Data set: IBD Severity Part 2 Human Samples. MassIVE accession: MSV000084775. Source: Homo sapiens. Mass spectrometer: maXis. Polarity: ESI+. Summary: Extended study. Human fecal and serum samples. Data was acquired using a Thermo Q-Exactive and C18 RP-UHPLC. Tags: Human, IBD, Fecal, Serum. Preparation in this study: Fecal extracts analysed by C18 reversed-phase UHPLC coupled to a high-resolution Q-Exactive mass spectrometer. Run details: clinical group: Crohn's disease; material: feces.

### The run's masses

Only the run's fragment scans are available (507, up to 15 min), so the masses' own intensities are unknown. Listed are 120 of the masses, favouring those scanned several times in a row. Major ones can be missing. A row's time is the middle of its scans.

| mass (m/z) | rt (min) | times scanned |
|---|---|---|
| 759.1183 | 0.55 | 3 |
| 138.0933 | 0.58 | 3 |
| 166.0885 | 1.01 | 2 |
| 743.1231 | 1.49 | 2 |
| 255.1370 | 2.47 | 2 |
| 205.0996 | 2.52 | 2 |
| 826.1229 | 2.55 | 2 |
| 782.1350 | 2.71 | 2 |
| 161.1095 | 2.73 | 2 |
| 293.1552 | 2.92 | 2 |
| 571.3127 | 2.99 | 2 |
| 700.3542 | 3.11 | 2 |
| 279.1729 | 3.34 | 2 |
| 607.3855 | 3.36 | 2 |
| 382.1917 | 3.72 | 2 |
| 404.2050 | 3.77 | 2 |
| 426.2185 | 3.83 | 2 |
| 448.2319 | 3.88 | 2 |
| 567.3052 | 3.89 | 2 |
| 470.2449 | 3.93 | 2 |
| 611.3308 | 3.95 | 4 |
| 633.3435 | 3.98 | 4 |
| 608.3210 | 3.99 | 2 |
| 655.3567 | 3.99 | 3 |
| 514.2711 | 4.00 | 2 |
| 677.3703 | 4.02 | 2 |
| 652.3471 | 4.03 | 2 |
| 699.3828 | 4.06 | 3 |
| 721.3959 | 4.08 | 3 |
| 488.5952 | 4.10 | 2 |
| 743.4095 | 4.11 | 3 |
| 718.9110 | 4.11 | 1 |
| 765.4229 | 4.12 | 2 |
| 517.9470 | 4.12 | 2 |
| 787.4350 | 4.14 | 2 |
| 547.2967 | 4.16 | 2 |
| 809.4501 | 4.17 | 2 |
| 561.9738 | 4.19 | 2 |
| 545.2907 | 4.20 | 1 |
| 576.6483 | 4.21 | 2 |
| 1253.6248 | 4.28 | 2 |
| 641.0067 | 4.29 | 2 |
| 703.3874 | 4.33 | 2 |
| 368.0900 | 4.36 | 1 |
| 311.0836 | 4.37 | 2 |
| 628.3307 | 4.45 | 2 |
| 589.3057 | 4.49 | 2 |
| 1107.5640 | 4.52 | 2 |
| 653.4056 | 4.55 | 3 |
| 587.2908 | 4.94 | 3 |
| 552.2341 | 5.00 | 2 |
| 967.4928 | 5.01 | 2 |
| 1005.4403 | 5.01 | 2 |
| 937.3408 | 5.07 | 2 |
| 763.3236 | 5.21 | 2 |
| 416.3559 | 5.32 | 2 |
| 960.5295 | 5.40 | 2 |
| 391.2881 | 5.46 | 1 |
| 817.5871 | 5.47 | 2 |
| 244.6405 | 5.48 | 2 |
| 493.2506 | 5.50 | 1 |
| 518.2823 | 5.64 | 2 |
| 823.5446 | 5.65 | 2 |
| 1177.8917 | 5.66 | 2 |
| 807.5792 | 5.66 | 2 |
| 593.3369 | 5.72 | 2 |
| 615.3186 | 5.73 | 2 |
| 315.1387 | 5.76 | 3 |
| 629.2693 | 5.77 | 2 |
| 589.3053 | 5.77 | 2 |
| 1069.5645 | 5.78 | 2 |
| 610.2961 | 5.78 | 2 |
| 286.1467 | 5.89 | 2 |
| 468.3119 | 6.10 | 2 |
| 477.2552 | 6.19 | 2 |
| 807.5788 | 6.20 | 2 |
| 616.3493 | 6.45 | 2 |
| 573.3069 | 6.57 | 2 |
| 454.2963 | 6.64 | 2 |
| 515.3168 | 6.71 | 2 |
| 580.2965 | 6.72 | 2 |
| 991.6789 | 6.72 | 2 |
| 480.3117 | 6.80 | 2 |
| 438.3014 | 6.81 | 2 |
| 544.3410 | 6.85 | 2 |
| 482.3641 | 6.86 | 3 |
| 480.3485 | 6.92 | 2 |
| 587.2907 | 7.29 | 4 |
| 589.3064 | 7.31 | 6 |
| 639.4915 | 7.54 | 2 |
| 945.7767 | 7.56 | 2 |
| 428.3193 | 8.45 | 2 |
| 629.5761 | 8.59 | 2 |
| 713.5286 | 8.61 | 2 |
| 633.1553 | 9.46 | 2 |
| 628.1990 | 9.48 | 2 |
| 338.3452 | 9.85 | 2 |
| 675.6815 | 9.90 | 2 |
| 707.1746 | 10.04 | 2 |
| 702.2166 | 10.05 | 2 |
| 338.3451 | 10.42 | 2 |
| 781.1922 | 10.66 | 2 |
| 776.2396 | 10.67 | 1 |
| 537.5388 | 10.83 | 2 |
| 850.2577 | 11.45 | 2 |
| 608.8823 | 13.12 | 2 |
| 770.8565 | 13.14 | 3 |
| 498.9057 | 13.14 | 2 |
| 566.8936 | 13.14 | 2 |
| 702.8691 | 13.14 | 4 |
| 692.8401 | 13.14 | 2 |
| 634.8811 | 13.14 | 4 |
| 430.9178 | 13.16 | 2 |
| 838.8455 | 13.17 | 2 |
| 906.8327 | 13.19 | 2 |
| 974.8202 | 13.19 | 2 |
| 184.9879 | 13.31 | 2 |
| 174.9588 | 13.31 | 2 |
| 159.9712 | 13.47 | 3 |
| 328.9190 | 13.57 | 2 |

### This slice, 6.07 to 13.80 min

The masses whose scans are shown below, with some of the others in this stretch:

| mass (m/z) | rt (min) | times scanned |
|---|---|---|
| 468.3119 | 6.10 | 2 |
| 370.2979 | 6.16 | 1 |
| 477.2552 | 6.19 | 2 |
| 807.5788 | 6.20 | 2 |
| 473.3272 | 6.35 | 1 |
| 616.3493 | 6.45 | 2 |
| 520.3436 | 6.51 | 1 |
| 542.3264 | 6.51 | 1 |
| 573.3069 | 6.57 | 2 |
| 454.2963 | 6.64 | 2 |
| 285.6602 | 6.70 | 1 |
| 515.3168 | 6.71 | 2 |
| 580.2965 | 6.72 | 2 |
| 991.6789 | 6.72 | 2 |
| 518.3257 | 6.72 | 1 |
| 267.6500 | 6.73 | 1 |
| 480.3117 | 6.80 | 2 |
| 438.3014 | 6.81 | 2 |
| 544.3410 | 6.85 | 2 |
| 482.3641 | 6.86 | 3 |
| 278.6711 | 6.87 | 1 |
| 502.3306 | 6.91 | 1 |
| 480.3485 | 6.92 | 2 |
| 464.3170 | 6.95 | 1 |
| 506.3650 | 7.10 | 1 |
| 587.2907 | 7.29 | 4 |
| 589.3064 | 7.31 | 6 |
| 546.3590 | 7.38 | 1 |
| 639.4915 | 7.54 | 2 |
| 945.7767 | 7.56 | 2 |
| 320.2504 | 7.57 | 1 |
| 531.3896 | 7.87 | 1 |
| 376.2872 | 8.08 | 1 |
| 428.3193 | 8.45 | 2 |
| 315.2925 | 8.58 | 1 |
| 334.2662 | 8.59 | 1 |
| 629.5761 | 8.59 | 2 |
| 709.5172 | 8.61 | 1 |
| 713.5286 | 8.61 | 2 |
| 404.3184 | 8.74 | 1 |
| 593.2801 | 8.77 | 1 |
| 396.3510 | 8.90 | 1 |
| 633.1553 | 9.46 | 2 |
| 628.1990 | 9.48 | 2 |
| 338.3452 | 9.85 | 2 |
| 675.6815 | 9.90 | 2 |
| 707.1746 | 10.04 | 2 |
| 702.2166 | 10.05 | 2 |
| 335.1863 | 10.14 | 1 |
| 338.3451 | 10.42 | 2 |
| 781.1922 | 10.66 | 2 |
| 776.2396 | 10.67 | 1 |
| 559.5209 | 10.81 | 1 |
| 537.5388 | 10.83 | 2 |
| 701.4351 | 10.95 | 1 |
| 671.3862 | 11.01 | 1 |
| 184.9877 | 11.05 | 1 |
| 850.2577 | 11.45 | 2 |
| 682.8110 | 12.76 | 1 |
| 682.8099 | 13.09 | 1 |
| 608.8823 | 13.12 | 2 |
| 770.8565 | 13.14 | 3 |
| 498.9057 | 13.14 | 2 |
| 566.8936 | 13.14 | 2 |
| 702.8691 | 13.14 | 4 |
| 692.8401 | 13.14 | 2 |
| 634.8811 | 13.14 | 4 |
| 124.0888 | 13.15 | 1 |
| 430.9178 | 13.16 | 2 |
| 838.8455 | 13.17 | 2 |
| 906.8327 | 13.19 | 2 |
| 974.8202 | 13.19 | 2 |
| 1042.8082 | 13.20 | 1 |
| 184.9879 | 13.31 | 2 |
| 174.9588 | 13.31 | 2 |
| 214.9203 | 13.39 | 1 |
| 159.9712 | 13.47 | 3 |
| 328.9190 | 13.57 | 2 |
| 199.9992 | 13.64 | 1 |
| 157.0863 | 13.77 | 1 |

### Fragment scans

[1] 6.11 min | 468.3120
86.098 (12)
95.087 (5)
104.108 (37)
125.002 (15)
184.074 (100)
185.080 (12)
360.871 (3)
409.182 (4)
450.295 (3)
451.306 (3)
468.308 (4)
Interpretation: [M+H]+ of LPC 14:0, C22H46NO7P (rule-based lipid annotation).
Peak assignments: 468.308: C22H47NO7P+ (precursor); 184.074: C5H15NO4P+; 125.002: C2H6O4P+; 104.108: C5H14NO+; 95.087: C7H11+; 86.098: C5H12N+

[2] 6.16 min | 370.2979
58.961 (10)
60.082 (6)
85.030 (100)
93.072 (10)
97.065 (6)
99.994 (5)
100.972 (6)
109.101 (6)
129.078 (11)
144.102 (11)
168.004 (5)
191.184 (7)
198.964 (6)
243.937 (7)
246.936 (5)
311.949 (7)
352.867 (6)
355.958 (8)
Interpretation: Ion formula C21H40NO4+; adduct and structure open.
Peak assignments: 144.102: C7H14NO2+; 109.101: C8H13+; 97.065: C6H9O+; 85.030: C4H5O2+

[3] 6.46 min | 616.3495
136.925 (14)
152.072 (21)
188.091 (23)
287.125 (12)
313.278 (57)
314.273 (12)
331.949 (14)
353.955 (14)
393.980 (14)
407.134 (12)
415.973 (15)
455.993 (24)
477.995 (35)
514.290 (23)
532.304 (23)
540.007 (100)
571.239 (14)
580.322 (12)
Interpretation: Ion C27H55NO12P+, likely [M+H]+ of C27H54NO12P; structure open. Some main peaks are unassigned, so the spectrum may be mixed.

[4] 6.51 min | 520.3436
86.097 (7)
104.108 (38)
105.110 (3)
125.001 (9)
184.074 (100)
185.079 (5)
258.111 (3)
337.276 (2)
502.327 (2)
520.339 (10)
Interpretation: Fragments are those of a lysophosphatidylcholine. Mass fits LPC 18:2, C26H50NO7P, as [M+H]+. The chain is known only by its carbons and double bonds.
Peak assignments: 520.339: C26H51NO7P+ (precursor); 184.074: C5H15NO4P+; 125.001: C2H6O4P+; 104.108: C5H14NO+; 86.097: C5H12N+

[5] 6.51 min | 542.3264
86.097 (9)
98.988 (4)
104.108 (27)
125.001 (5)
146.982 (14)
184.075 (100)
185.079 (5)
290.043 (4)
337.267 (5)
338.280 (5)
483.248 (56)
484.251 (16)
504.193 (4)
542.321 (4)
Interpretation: Appears at about the same time as scan 4, and together they fit one molecule, C26H50NO7P, as [M+H]+ there and [M+Na]+ here. So this ion is probably C26H50NNaO7P+.
Peak assignments: 542.321: C26H50NNaO7P+ (precursor); 146.982: C2H5NaO4P+; 104.108: C5H14NO+; 86.097: C5H12N+

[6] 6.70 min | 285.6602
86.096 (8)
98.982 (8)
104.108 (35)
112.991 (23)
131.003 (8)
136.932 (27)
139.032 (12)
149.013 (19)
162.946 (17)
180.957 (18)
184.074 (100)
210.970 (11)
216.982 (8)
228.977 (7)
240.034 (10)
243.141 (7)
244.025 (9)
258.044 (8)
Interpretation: Unknown.

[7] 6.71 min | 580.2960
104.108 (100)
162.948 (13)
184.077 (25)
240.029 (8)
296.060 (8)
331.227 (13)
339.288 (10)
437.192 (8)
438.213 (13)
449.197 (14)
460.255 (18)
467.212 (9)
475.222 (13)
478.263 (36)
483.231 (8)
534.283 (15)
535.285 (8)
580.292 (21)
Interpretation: By mass alone: 104.108 C5H14NO+. Possible markers: 104.108 (choline).

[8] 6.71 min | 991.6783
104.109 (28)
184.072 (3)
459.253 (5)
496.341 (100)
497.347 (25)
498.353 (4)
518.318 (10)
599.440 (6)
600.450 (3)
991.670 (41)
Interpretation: Ion formula C48H101N2O14P2+; adduct and structure open. Likely class: Glycerophospholipids.
Peak assignments: 991.670: C48H101N2O14P2+ (precursor); 104.109: C5H14NO+

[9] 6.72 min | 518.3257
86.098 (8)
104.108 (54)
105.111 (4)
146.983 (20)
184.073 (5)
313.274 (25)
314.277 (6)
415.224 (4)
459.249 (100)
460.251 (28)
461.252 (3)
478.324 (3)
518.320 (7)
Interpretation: LPC 16:0, C24H50NO7P, [M+Na]+ (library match). (lysophosphatidylcholine).
Peak assignments: 518.320: C24H50NNaO7P+ (precursor); 459.249: C21H41NaO7P+ (loss of C3H9N); 415.224: C19H37NaO6P+; 313.274: C19H37O3+; 146.983: C2H5NaO4P+; 104.108: C5H14NO+; 86.098: C5H12N+

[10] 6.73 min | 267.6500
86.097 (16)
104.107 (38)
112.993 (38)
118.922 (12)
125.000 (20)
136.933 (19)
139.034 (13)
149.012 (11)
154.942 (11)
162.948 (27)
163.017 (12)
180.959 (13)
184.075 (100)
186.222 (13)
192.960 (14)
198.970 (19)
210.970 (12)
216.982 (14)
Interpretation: No annotation.

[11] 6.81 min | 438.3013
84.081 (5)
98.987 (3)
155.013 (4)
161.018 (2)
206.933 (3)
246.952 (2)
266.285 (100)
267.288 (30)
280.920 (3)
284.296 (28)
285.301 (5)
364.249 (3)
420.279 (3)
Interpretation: Ion C21H45NO6P+, likely [M+H]+ of C21H44NO6P; structure open. Likely class: Glycerophospholipids.
Peak assignments: 284.296: C18H38NO+; 266.285: C18H36N+; 84.081: C5H10N+

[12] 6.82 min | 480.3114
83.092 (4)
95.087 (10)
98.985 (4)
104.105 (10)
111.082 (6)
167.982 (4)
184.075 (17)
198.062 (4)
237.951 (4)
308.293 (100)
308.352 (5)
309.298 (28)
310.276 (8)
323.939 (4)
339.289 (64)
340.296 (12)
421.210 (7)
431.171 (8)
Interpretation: Ion formula C23H47NO7P+; adduct and structure open. This scan alone may not settle the call.

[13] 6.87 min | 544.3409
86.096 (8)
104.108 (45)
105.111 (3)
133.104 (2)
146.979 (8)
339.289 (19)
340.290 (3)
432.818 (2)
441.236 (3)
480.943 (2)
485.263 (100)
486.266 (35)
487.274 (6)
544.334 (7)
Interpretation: Ion formula C26H52NNaO7P+; adduct and structure open.

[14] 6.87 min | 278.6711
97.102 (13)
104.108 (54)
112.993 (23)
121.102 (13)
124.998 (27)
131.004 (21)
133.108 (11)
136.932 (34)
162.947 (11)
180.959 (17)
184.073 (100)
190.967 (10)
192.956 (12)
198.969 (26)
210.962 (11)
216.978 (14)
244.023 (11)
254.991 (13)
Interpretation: Unknown.

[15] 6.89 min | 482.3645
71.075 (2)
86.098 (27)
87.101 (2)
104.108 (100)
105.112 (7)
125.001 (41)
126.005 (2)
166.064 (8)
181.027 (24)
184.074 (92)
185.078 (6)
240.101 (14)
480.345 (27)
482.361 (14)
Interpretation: Level 3: C24H52NO6P | [M+H]+ | LPC O-16:0 or isomer.
Peak assignments: 482.361: C24H53NO6P+ (precursor); 184.074: C5H15NO4P+; 166.064: C5H13NO3P+; 125.001: C2H6O4P+; 104.108: C5H14NO+; 86.098: C5H12N+

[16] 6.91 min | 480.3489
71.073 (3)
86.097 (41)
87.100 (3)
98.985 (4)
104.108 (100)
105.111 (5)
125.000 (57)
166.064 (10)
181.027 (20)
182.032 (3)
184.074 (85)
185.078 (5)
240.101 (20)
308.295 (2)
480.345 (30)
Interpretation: Ion formula C24H51NO6P+; adduct and structure open. Likely class: Glycerophospholipids.
Peak assignments: 480.345: C24H51NO6P+ (precursor); 240.101: C8H19NO5P+; 184.074: C5H15NO4P+; 181.027: C5H10O5P+; 166.064: C5H13NO3P+; 125.000: C2H6O4P+; 104.108: C5H14NO+; 98.985: H4O4P+; 86.097: C5H12N+

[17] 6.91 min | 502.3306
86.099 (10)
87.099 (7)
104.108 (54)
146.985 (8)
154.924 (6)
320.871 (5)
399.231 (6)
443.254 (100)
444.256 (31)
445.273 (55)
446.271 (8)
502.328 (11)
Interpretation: Ion C24H50NNaO6P+, likely [M+Na]+ of C24H50NO6P; structure open. Likely class: Glycerophospholipids.
Peak assignments: 502.328: C24H50NNaO6P+ (precursor); 445.273: C21H43NaO6P+ (loss of C3H7N); 443.254: C21H41NaO6P+ (loss of C3H9N); 399.231: C19H37NaO5P+; 146.985: C4H4O4P+; 104.108: C5H14NO+

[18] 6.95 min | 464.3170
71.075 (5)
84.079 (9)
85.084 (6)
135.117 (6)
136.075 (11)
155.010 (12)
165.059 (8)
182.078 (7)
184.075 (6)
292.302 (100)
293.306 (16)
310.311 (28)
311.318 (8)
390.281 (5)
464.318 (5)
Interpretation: Ion C23H47NO6P+, likely [M+H]+ of C23H46NO6P; structure open. Likely class: Glycerophospholipids.
Possible structures for C23H46NO6P [M+H]+ (probability): CCCCCC=CCC=CCCCCCCCCNCCOP(=O)(O)OCC(O)CO (in silico), p=0.14; something else, p=0.86
Peak assignments: 464.318: C23H47NO6P+ (precursor); 390.281: C20H41NO4P+ (loss of C3H6O2); 310.311: C20H40NO+; 292.302: C20H38N+; 184.075: C5H15NO4P+; 135.117: C10H15+

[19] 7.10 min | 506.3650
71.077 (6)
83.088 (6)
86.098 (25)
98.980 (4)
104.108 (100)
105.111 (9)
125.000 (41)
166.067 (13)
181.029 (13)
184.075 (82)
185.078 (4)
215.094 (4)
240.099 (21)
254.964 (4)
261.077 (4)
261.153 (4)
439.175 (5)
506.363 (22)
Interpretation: Tentatively the lipid LPC O-18:2 (C26H52NO6P, [M+H]+).
Peak assignments: 506.363: C26H53NO6P+ (precursor); 184.075: C5H15NO4P+; 166.067: C12H8N+; 125.000: C2H6O4P+; 104.108: C5H14NO+

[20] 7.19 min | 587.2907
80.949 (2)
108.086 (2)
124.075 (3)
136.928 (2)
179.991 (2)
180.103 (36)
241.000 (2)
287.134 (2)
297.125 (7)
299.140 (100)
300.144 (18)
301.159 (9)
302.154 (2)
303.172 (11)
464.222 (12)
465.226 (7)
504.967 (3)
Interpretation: Ion C33H39N4O6+, likely [M+H]+ of C33H38N4O6; structure open. Likely class: Tetrapyrroles and derivatives.
Possible structures for C33H38N4O6 [M+H]+ (probability): C=CC1=C(C)C(=Cc2[nH]c(Cc3[nH]c(CC4NC(=O)C(C)=C4C=C)c(C)c3CCC(=O)O)c(CCC(=O)O)c2C)NC1=O, p=0.44; something else, p=0.56
Peak assignments: 464.222: C26H30N3O5+; 303.172: C17H23N2O3+; 301.159: C17H21N2O3+; 299.140: C17H19N2O3+; 297.125: C17H17N2O3+; 180.103: C10H14NO2+

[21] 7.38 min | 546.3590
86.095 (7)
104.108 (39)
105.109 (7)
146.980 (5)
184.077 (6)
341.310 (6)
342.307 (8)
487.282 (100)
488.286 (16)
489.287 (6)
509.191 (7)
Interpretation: Tentatively the lipid LPC 18:0 (C26H54NO7P, [M+Na]+).
Peak assignments: 487.282: C23H45NaO7P+ (loss of C3H9N); 184.077: C12H10NO+; 104.108: C5H14NO+

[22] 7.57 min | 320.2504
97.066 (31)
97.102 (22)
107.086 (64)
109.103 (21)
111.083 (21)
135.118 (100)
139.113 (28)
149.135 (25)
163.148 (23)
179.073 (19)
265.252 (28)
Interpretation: By mass alone: 109.103 C8H13+, 107.086 C8H11+, 97.102 C7H13+.

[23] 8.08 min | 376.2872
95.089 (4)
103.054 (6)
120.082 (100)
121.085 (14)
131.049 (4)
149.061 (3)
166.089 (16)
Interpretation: [M+H]+, C23H37NO3, CCCCCCCCCCCCCC(=O)NC(Cc1ccccc1)C(=O)O, N-Tetradecanoylphenylalanine [level 2] Branching and double-bond position are not determined by this spectrum.
Peak assignments: 149.061: C9H9O2+; 131.049: C9H7O+; 120.082: C8H10N+; 103.054: C8H7+

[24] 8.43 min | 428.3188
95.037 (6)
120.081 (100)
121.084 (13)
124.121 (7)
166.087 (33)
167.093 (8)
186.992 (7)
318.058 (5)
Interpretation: Tentatively the lipid FA 18:2 amide of phenylalanine (C27H41NO3, [M+H]+).
Peak assignments: 166.087: C9H12NO2+; 120.081: C8H10N+

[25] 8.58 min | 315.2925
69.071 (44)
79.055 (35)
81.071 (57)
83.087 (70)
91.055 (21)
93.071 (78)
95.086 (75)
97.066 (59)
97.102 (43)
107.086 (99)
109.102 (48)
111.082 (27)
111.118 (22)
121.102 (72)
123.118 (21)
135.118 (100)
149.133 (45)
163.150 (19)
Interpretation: Ion C19H39O3+, likely [M+H]+ of C19H38O3; structure open.
Peak assignments: 163.150: C12H19+; 149.133: C11H17+; 135.118: C10H15+; 123.118: C9H15+; 121.102: C9H13+; 111.118: C8H15+; 111.082: C7H11O+; 109.102: C8H13+; 107.086: C8H11+; 97.102: C7H13+; 97.066: C6H9O+; 95.086: C7H11+; 93.071: C7H9+; 91.055: C7H7+; 83.087: C6H11+; 81.071: C6H9+; 79.055: C6H7+; 69.071: C5H9+

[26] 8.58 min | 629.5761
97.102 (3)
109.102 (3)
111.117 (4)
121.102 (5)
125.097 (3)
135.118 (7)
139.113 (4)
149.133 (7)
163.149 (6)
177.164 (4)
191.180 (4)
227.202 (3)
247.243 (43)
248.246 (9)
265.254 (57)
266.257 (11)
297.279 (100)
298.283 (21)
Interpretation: Ion formula C38H77O6+; adduct and structure open.
Peak assignments: 297.279: C19H37O2+; 265.254: C18H33O+; 247.243: C18H31+; 163.149: C12H19+; 149.133: C11H17+; 135.118: C10H15+; 121.102: C9H13+

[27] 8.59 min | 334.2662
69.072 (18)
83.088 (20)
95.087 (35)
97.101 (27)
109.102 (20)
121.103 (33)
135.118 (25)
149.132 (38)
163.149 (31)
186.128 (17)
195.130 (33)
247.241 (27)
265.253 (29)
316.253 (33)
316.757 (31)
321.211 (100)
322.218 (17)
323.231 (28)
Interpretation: By mass alone: 109.102 C8H13+, 97.101 C7H13+, 95.087 C7H11+.

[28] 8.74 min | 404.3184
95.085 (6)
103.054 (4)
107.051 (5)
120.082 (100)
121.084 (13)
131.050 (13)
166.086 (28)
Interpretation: [M+H]+ of Phe-C16:0 (C25H41NO3); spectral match. CCCCCCCCCCCCCCCC(=O)NC(Cc1ccccc1)C(=O)O The spectrum does not separate it from FA 16:0 amide of phenylalanine.
Peak assignments: 131.050: C9H7O+; 120.082: C8H10N+; 107.051: C7H7O+; 103.054: C8H7+; 95.085: C7H11+

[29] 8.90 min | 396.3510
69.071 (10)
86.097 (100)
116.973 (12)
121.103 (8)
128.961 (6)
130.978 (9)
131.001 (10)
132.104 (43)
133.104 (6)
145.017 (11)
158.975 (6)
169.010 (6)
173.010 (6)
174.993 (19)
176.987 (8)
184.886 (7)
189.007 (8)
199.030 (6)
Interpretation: Tentatively the lipid FA 18:1 amide of leucine (C24H45NO3, [M+H]+).
Peak assignments: 132.104: C6H14NO2+; 121.103: C9H13+; 86.097: C5H12N+; 69.071: C5H9+

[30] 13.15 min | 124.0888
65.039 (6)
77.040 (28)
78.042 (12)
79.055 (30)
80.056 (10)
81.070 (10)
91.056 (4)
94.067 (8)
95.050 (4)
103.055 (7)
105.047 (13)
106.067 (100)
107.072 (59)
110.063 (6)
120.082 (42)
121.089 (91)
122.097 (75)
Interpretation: Ion formula probably C6H10N3+. This spectrum alone may not be enough to confirm it. Some main peaks are unassigned, so the spectrum may be mixed.

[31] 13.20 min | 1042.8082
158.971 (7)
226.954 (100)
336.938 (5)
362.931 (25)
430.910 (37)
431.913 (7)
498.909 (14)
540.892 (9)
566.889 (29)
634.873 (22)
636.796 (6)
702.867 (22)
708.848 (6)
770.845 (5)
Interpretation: Likely salt cluster ion: C15H13O28F3Na15+.

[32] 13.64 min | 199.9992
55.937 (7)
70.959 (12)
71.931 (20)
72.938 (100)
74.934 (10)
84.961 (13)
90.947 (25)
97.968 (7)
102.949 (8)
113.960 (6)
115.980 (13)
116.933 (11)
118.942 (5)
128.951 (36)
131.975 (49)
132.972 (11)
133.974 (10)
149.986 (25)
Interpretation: Likely inorganic or metal-containing ion.

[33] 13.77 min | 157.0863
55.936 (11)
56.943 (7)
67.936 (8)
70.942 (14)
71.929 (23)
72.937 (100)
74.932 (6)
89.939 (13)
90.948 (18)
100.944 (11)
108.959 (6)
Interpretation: Likely inorganic or metal-containing ion.

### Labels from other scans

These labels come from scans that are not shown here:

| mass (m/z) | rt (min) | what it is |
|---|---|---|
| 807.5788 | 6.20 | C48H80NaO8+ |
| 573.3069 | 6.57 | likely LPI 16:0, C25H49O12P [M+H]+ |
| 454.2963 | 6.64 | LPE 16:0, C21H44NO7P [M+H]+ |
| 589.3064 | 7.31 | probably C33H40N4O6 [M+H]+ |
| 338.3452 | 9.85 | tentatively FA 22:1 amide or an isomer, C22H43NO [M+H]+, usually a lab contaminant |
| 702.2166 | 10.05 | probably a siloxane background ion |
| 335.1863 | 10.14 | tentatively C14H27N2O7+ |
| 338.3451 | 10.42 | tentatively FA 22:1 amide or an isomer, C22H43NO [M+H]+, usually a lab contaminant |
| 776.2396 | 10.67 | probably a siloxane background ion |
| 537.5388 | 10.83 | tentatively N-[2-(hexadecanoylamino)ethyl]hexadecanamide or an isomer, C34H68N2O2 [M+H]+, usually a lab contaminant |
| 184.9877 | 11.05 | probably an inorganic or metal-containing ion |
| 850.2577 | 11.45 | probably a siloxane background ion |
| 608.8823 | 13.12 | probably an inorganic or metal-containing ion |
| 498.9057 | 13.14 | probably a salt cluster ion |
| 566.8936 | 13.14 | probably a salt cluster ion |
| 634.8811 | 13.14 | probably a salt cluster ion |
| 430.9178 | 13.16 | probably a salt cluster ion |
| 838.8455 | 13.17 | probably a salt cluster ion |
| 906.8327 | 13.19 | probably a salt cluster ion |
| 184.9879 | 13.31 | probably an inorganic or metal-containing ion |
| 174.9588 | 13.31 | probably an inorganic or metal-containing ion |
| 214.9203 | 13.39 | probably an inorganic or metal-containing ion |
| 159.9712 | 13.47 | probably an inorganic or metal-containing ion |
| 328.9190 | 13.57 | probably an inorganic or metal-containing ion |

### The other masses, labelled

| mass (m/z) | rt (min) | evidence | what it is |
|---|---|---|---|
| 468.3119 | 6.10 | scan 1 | LPC 14:0, C22H46NO7P [M+H]+ |
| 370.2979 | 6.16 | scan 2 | C21H40NO4+ |
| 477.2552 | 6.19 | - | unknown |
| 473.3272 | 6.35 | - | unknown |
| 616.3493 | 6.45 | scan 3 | probably C27H54NO12P [M+H]+ (the spectrum may be mixed) |
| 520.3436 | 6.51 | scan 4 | LPC 18:2, C26H50NO7P [M+H]+ |
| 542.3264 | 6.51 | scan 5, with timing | probably [M+Na]+ of the molecule that gives 520.3436 (LPC 18:2) |
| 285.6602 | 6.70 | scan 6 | unknown |
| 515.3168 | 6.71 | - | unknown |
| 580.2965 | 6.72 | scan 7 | unknown |
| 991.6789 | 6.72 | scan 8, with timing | probably [2M+H]+ of the molecule that gives 518.3257 (putatively LPC 16:0) |
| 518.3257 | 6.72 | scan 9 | putatively LPC 16:0, C24H50NO7P [M+Na]+ |
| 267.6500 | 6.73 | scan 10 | unknown |
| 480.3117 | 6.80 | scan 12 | probably C23H47NO7P+ |
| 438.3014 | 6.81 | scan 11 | probably C21H44NO6P [M+H]+ |
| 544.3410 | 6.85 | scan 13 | probably C26H52NNaO7P+ |
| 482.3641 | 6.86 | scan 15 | tentatively LPC O-16:0 or an isomer, C24H52NO6P [M+H]+ |
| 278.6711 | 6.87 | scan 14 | unknown |
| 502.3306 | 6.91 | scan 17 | probably C24H50NO6P [M+Na]+ |
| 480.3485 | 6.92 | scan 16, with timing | probably [M+H]+ of the molecule that gives 502.3306 (C24H50NO6P) |
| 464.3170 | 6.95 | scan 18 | probably C23H46NO6P [M+H]+ |
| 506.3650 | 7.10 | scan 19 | tentatively LPC O-18:2, C26H52NO6P [M+H]+ |
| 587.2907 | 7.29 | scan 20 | probably C33H38N4O6 [M+H]+ |
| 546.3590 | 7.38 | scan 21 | tentatively LPC 18:0, C26H54NO7P [M+Na]+ |
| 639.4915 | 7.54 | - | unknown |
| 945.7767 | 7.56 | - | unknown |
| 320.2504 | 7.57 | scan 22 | unknown |
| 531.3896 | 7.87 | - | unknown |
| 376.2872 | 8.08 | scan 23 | putatively N-Tetradecanoylphenylalanine or an isomer, C23H37NO3 [M+H]+ |
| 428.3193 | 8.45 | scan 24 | tentatively FA 18:2 amide of phenylalanine, C27H41NO3 [M+H]+ |
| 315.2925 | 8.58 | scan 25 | probably C19H38O3 [M+H]+ |
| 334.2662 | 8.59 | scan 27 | unknown |
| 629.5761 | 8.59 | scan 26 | C38H77O6+ |
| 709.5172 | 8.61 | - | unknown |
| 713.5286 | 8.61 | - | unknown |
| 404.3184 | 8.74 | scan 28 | putatively Phe-C16:0 or an isomer, C25H41NO3 [M+H]+ |
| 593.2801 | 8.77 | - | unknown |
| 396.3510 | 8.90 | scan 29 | tentatively FA 18:1 amide of leucine, C24H45NO3 [M+H]+ |
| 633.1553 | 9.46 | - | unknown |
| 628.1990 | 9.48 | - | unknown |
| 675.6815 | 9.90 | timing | probably [2M+H]+ of the molecule that gives 338.3452 (tentatively FA 22:1 amide or an isomer), usually a lab contaminant |
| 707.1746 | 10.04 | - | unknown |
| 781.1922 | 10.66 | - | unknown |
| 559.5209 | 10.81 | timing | probably [M+Na]+ of the molecule that gives 537.5388 (tentatively N-[2-(hexadecanoylamino)ethyl]hexadecanamide or an isomer), usually a lab contaminant |
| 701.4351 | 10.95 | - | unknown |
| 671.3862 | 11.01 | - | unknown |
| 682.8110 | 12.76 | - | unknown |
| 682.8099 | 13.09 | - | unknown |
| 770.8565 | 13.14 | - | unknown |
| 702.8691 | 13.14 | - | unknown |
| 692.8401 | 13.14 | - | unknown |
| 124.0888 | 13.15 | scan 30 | tentatively C6H10N3+ (the spectrum may be mixed) |
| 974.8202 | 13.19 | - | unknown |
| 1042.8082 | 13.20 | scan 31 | probably a salt cluster ion |
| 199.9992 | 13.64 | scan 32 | probably an inorganic or metal-containing ion |
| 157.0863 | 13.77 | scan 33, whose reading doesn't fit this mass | unknown |

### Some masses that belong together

- At 6.51 min, 2 masses probably come from one molecule, LPC 18:2 (C26H50NO7P): 520.3436 [M+H]+ and 542.3264 [M+Na]+.
- At 6.72 min, 2 masses probably come from one molecule, putatively LPC 16:0 (C24H50NO7P): 518.3257 [M+Na]+ and 991.6789 [2M+H]+.
- At 6.91 min, 2 masses probably come from one molecule, C24H50NO6P: 502.3306 [M+Na]+ and 480.3485 [M+H]+.
- At 9.85 min, 2 masses probably come from one molecule, tentatively FA 22:1 amide or an isomer (C22H43NO), usually a lab contaminant: 338.3452 [M+H]+ and 675.6815 [2M+H]+.
- At 10.83 min, 2 masses probably come from one molecule, tentatively N-[2-(hexadecanoylamino)ethyl]hexadecanamide or an isomer (C34H68N2O2), usually a lab contaminant: 537.5388 [M+H]+ and 559.5209 [M+Na]+.